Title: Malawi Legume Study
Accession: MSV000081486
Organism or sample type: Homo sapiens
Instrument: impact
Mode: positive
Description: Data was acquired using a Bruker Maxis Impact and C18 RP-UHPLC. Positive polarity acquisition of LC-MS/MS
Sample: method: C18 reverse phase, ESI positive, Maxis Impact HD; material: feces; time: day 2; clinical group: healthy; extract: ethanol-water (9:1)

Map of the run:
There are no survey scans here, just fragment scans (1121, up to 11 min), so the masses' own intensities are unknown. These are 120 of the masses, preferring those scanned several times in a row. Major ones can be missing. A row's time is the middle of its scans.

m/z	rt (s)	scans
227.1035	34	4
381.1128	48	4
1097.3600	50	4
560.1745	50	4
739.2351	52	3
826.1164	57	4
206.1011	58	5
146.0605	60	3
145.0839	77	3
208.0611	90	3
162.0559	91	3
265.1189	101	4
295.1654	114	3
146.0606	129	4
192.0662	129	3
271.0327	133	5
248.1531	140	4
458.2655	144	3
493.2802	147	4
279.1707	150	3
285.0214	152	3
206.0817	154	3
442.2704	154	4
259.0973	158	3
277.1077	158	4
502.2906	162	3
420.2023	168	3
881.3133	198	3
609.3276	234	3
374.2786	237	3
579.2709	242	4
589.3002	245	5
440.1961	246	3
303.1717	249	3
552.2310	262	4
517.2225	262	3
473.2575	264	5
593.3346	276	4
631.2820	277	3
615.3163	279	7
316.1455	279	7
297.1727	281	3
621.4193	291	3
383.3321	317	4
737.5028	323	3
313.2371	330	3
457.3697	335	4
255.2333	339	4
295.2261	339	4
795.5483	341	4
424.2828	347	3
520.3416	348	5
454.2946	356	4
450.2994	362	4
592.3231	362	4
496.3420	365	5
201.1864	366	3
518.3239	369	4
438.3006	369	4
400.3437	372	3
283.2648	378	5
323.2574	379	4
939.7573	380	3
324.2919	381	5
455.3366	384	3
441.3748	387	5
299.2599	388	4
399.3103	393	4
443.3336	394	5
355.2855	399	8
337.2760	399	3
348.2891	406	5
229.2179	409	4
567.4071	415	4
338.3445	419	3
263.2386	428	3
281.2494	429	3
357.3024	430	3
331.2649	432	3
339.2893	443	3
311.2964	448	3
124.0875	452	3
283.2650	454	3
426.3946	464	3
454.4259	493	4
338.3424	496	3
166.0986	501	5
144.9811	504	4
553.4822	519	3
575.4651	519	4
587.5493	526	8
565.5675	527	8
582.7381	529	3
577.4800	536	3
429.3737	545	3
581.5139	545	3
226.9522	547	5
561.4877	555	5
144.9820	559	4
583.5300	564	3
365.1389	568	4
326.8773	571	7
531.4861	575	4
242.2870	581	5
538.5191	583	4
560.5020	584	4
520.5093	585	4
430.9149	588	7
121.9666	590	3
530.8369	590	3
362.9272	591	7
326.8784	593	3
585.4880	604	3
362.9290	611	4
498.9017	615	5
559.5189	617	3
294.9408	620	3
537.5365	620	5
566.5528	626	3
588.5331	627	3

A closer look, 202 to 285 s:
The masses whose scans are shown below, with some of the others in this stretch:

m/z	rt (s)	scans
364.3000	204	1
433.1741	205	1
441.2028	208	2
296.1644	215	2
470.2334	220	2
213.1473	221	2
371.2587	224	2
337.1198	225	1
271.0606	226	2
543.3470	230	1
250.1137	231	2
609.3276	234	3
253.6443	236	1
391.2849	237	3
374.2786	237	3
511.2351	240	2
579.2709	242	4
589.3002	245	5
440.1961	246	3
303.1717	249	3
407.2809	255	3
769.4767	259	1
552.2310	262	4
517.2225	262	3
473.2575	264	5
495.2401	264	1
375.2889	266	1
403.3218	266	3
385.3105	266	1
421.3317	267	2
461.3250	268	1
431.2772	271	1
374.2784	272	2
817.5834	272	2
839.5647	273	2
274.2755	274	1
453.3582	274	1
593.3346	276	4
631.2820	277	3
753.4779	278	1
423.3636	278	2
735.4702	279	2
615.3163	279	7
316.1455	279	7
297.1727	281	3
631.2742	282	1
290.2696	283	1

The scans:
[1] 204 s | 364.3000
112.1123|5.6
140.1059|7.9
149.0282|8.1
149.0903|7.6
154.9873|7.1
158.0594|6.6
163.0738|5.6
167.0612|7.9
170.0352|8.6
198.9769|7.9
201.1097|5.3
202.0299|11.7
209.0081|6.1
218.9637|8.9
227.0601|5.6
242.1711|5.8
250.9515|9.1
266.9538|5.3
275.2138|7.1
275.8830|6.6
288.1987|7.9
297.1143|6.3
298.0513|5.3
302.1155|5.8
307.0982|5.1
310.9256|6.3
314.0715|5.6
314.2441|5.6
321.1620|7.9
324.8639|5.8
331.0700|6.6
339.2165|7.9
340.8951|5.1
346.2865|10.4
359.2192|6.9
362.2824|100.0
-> Fragments with one fitting formula: 112.1123 C7H14N+. Candidate ion formulas, none certain: C21H38N3O2+ 0.16. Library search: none.

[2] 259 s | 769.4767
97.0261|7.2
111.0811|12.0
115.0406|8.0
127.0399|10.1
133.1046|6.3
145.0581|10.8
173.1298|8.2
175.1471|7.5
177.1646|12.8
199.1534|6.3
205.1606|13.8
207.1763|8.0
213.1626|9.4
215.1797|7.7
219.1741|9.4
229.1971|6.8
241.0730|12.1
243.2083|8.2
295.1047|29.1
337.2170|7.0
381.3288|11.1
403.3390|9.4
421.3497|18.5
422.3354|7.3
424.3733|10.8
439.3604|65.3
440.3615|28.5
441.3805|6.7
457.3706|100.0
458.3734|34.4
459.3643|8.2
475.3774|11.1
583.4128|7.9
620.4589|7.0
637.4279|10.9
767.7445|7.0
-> C41H69O13+; most likely C41H68O13 as [M+H]+. No structure assigned.
Peak assignments: 111.0811 C7H11O+; 115.0406 C5H7O3+; 127.0399 C6H7O3+; 177.1646 C13H21+; 205.1606 C14H21O+; 207.1763 C14H23O+; 215.1797 C16H23+; 219.1741 C15H23O+; 229.1971 C17H25+; 241.0730 C11H13O6+; 295.1047 C11H19O9+; 337.2170 C23H29O2+; 403.3390 C30H43+; 421.3497 C30H45O+; 439.3604 C30H47O2+; 457.3706 C30H49O3+; 475.3774 C30H51O4+; 583.4128 C29H59O11+ (C12H10O2 lost)

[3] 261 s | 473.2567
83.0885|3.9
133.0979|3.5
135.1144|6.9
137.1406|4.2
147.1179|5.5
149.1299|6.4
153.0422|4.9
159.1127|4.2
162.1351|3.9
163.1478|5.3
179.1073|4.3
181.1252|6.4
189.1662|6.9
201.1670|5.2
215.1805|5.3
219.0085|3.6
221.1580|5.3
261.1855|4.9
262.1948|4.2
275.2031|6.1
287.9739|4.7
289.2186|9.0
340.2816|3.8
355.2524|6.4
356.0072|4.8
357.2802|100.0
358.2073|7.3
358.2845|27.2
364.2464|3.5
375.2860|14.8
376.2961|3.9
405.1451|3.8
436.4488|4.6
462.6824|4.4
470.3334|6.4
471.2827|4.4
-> Best ion formula, uncertain: C24H41O7S+. This scan alone may not settle the call.

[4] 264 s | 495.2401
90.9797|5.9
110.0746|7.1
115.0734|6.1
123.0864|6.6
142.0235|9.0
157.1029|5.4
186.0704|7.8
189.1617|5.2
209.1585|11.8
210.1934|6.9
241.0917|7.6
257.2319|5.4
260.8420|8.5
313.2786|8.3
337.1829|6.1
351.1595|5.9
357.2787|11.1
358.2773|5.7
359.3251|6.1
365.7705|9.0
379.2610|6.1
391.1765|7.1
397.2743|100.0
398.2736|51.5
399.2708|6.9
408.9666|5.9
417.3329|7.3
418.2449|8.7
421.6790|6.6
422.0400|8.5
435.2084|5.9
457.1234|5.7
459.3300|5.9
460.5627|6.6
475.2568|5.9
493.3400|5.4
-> Best ion formula, uncertain: C24H40NaO7S+.
Peak assignments: 90.9797 C3NaO2+; 157.1029 C12H13+; 241.0917 C12H17O3S+; 257.2319 C16H33S+; 351.1595 C17H28NaO4S+ (C7H12O3 lost); 357.2787 C22H38NaO2+ (C2H2O5S lost); 397.2743 C24H38NaO3+ (H2O4S lost)

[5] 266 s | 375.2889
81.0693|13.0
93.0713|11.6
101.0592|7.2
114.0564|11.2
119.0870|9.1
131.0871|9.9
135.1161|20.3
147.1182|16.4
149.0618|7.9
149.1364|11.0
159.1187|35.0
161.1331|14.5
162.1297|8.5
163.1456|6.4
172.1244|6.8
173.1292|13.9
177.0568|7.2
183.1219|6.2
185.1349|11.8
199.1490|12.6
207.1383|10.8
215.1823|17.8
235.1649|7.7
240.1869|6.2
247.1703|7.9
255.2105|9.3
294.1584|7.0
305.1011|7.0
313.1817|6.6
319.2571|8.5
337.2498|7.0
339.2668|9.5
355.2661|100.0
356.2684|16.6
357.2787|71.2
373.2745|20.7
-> Best ion formula, uncertain: C24H39O3+. Class: Steroids and steroid derivatives.
Peak assignments: 81.0693 C6H9+; 93.0713 C7H9+; 101.0592 C5H9O2+; 119.0870 C9H11+; 131.0871 C10H11+; 135.1161 C10H15+; 147.1182 C11H15+; 149.0618 C9H9O2+; 159.1187 C12H15+; 161.1331 C12H17+; 177.0568 C10H9O3+ (C14H30 lost); 185.1349 C14H17+ (C10H22O3 lost); 199.1490 C15H19+ (C9H20O3 lost); 207.1383 C13H19O2+ (C11H20O lost); 215.1823 C16H23+ (C8H16O3 lost); 247.1703 C16H23O2+ (C8H16O lost); 255.2105 C19H27+ (C5H12O3 lost); 339.2668 C24H35O+ (2 H2O lost); 357.2787 C24H37O2+ (H2O lost)

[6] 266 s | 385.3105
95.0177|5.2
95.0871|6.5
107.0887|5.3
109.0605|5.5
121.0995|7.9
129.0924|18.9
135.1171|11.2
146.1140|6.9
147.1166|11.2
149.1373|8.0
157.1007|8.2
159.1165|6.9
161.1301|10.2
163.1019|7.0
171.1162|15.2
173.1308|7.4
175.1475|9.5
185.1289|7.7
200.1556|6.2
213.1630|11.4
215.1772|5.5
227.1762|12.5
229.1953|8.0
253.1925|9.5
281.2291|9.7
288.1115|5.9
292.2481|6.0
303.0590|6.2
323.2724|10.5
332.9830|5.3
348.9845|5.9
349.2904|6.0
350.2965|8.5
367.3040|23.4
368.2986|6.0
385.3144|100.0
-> Best ion formula, uncertain: C26H41O2+.
Peak assignments: 95.0871 C7H11+; 129.0924 C7H13O2+; 135.1171 C10H15+; 147.1166 C11H15+; 157.1007 C12H13+; 159.1165 C12H15+; 171.1162 C13H15+; 175.1475 C13H19+; 213.1630 C16H21+ (C10H20O2 lost); 229.1953 C17H25+ (C9H16O2 lost); 281.2291 C21H29+ (C5H12O2 lost); 323.2724 C24H35+ (C2H6O2 lost); 349.2904 C26H37+ (2 H2O lost); 367.3040 C26H39O+ (H2O lost); 385.3144 precursor

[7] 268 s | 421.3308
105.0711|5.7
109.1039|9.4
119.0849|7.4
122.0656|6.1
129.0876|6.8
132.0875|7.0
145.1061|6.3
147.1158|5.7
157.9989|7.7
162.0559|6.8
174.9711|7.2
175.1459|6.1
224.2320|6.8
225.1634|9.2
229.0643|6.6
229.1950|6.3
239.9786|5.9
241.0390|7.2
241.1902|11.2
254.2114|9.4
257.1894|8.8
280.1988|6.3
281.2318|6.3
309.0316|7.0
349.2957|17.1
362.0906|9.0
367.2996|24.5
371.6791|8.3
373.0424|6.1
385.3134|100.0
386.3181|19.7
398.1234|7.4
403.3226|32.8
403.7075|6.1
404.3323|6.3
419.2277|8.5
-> Best ion formula, uncertain: C26H45O4+.
Candidates for C26H44O4 [M+H]+, with the chance of each: Obeticholic acid, CCC1C(O)C2C3CCC(C(C)CCC(=O)O)C3(C)CCC2C2(C)CCC(O)CC12 (0.15); COC(=O)CCC(C)C1CCC2C3C(CCC12C)C1(C)CCC(O)CC1CC3(C)O (0.09); CCC1(O)CC2CC(O)CCC2(C)C2CCC3(C)C(C(C)CCC(=O)O)CCC3C21 (0.07); CCC1C(O)C2C3CCC(C(C)CCC(=O)O)C3C(C)CC2C2(C)CCC(O)CC12 (0.07); not listed (0.62)
Peak assignments: 105.0711 C8H9+; 119.0849 C9H11+; 225.1634 C17H21+; 229.1950 C17H25+ (C9H20O4 lost); 367.2996 C26H39O+ (3 H2O lost); 385.3134 C26H41O2+ (2 H2O lost); 403.3226 C26H43O3+ (H2O lost)

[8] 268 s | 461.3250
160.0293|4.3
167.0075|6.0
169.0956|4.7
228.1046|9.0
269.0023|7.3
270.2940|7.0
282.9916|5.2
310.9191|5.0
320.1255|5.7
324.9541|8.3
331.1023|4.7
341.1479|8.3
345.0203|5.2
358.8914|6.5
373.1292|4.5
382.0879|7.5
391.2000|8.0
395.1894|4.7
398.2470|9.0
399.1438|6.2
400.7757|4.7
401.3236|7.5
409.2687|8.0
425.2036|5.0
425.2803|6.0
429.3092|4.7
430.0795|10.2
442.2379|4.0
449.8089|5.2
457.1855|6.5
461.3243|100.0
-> Best ion formula, uncertain: C28H45O5+. This scan alone may not settle the call.

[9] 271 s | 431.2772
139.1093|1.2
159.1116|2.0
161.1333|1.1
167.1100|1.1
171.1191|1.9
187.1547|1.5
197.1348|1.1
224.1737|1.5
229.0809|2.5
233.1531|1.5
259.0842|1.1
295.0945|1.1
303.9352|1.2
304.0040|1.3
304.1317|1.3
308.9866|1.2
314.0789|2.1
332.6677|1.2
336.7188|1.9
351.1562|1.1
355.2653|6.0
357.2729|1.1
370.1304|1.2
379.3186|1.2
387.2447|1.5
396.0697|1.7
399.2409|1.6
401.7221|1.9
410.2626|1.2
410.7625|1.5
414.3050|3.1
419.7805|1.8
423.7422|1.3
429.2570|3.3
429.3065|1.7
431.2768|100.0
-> Ion formula C24H40NaO5+; adduct and structure open. This scan alone may not settle the call.

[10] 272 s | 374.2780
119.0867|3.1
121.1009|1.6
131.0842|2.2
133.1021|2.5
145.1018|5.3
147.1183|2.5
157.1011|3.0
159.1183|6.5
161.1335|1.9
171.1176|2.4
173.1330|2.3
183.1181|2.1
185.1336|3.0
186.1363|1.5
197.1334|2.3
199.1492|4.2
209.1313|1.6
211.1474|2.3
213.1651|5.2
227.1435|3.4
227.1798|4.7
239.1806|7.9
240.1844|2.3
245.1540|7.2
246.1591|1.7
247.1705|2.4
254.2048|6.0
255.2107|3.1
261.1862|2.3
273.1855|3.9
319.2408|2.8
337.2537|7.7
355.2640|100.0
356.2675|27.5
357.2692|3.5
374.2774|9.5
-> Fragments with one fitting formula: 159.1183 C12H15+. Candidate ion formulas, none certain: C22H36N3O2+ 0.17. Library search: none.

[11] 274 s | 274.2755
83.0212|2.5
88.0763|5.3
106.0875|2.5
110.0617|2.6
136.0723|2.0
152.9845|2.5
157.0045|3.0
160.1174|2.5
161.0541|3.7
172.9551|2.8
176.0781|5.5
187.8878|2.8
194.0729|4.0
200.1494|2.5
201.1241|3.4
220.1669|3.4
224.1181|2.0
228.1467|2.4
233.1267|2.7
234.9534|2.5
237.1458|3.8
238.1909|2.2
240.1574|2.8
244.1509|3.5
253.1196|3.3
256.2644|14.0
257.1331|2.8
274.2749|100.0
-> Best ion formula, uncertain: C16H36NO2+.

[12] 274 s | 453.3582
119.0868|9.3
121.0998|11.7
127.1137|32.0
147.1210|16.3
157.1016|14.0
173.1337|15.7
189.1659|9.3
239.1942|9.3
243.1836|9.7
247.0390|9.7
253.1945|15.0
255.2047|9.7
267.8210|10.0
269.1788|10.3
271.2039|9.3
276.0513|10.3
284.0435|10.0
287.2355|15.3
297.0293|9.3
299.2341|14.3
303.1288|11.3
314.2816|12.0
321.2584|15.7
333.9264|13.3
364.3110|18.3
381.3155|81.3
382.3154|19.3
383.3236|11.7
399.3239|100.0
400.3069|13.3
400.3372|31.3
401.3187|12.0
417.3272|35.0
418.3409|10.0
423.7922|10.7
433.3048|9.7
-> Ion formula C27H49O5+; adduct and structure open.

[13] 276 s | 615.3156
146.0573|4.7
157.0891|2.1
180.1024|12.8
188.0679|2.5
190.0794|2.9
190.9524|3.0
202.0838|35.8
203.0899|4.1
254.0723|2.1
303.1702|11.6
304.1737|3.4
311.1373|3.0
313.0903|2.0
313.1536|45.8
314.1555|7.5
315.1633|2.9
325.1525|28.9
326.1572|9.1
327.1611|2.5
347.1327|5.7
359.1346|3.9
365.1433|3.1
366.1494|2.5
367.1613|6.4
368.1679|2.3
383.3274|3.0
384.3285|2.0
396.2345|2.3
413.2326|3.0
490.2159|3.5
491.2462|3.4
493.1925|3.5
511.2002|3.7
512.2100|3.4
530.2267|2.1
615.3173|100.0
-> [M+Na]+ of C33H44N4O6; best candidate, uncertain: Urobilinogen, CCC1=C(C)C(Cc2[nH]c(Cc3[nH]c(CC4NC(=O)C(C)=C4CC)c(C)c3CCC(=O)O)c(CCC(=O)O)c2C)NC1=O. Class: Tetrapyrroles and derivatives.
Candidates for C33H44N4O6 [M+Na]+, with the chance of each: Urobilinogen, CCC1=C(C)C(Cc2[nH]c(Cc3[nH]c(CC4NC(=O)C(C)=C4CC)c(C)c3CCC(=O)O)c(CCC(=O)O)c2C)NC1=O (0.64); CCC1=C(C)C(Cc2[nH]c(Cc3[nH]c(CC4NC(=O)C(CC)=C4C)c(C)c3CCC(=O)O)c(CCC(=O)O)c2C)NC1=O (0.09); not listed (0.27)
Peak assignments: 180.1024 C10H14NO2+; 190.0794 C4H13N3NaO4+; 368.1679 C25H22NO2+; 512.2100 C29H31NNaO6+ (C4H13N3 lost); 530.2267 C28H33N3NaO6+ (C5H11N lost); 615.3173 precursor

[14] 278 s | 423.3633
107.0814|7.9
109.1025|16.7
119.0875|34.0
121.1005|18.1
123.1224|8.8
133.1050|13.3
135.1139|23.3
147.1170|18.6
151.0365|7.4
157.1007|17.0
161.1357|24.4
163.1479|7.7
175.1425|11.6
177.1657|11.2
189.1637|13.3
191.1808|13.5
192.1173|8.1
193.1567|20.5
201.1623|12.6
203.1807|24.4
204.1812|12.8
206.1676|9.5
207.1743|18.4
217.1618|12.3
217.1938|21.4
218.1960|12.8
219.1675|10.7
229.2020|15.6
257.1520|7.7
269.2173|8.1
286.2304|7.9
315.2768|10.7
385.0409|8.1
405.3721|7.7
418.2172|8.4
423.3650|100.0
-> Best ion formula, uncertain: C30H47O+.

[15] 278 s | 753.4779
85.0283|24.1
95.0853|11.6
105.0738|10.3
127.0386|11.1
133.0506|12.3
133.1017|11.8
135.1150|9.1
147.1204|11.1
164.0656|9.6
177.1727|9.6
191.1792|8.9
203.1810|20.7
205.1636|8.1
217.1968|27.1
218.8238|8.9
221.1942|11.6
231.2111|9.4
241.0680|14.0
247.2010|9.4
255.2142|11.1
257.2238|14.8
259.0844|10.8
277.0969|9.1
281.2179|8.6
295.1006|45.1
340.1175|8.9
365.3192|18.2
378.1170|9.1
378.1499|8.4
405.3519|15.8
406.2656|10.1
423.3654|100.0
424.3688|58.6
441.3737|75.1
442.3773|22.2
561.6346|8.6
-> Best ion formula, uncertain: C41H69O12+.
Peak assignments: 85.0283 C4H5O2+; 95.0853 C7H11+; 127.0386 C6H7O3+; 133.0506 C5H9O4+; 133.1017 C10H13+; 191.1792 C14H23+; 203.1810 C15H23+; 217.1968 C16H25+; 231.2111 C17H27+; 255.2142 C19H27+; 259.0844 C11H15O7+; 295.1006 C18H15O4+; 365.3192 C27H41+; 405.3519 C30H45+; 423.3654 C30H47O+; 441.3737 C30H49O2+

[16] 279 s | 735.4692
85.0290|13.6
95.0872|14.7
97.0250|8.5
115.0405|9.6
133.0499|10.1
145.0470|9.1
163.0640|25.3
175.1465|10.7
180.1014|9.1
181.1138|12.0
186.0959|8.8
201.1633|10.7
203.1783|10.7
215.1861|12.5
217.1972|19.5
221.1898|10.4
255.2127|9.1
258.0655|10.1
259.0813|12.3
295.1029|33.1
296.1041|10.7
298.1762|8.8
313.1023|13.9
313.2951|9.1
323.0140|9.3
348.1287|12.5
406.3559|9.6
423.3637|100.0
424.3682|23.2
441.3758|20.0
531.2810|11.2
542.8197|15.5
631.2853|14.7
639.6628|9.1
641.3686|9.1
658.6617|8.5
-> Best ion formula, uncertain: C41H67O11+.
Peak assignments: 85.0290 C4H5O2+; 95.0872 C7H11+; 115.0405 C5H7O3+; 133.0499 C5H9O4+; 201.1633 C15H21+; 217.1972 C16H25+; 221.1898 C15H25O+; 255.2127 C19H27+; 259.0813 C11H15O7+; 295.1029 C11H19O9+; 313.1023 C25H13+; 423.3637 C30H47O+; 441.3758 C30H49O2+; 531.2810 C26H43O11+

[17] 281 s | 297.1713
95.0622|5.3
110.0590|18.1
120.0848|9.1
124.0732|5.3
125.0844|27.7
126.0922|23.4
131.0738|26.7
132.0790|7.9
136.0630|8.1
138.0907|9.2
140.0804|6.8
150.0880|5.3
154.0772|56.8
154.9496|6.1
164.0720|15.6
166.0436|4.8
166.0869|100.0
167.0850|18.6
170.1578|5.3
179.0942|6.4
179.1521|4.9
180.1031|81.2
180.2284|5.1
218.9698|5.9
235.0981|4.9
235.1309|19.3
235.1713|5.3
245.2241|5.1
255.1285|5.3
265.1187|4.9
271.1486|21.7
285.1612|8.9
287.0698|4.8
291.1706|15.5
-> Fragments with one fitting formula: 95.0622 C5H7N2+. Candidate ion formulas, none certain: C17H21N4O+ 0.23. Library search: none.

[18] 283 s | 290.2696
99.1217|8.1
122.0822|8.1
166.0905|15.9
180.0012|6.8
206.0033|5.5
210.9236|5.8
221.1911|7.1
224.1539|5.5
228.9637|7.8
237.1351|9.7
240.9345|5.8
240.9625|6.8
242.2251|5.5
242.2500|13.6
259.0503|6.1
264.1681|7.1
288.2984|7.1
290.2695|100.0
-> Best ion formula, uncertain: C16H36NO3+. This scan alone may not settle the call.

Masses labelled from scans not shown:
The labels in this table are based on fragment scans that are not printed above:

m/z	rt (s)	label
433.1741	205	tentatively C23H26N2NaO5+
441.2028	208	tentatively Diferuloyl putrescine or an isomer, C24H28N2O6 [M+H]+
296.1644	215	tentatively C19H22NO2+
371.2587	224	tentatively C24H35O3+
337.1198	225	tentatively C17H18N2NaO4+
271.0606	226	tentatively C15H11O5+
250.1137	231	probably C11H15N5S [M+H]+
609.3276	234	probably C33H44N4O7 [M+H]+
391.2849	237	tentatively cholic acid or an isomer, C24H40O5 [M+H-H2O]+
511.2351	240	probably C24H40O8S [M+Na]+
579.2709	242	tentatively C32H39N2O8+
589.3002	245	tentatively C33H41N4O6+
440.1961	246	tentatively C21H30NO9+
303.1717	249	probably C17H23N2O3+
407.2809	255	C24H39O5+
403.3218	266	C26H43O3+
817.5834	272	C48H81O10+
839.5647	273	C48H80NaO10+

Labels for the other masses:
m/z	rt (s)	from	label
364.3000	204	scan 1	unassigned
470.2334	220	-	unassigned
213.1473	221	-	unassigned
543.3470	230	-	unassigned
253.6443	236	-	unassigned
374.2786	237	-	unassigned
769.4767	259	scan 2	probably C41H68O13 [M+H]+
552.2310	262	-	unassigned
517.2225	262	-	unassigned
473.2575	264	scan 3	tentatively C24H41O7S+
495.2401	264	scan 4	tentatively C24H40NaO7S+
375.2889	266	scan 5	tentatively C24H39O3+
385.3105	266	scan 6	tentatively C26H41O2+
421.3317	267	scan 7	tentatively C26H45O4+
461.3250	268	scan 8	tentatively C28H45O5+
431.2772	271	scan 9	probably C24H40NaO5+
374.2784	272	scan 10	unassigned
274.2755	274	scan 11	tentatively C16H36NO2+
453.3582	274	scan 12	probably C27H49O5+
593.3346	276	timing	probably [M+H]+ of the molecule that gives 615.3163 (tentatively Urobilinogen)
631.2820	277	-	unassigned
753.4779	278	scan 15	tentatively C41H69O12+
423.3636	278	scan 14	tentatively C30H47O+
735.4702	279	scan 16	tentatively C41H67O11+
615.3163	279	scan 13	tentatively Urobilinogen, C33H44N4O6 [M+Na]+
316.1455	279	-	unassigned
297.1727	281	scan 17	unassigned
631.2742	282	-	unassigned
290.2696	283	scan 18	tentatively C16H36NO3+

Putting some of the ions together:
- At 279 s, 2 masses probably come from one molecule, tentatively Urobilinogen (C33H44N4O6): 615.3163 [M+Na]+ and 593.3346 [M+H]+.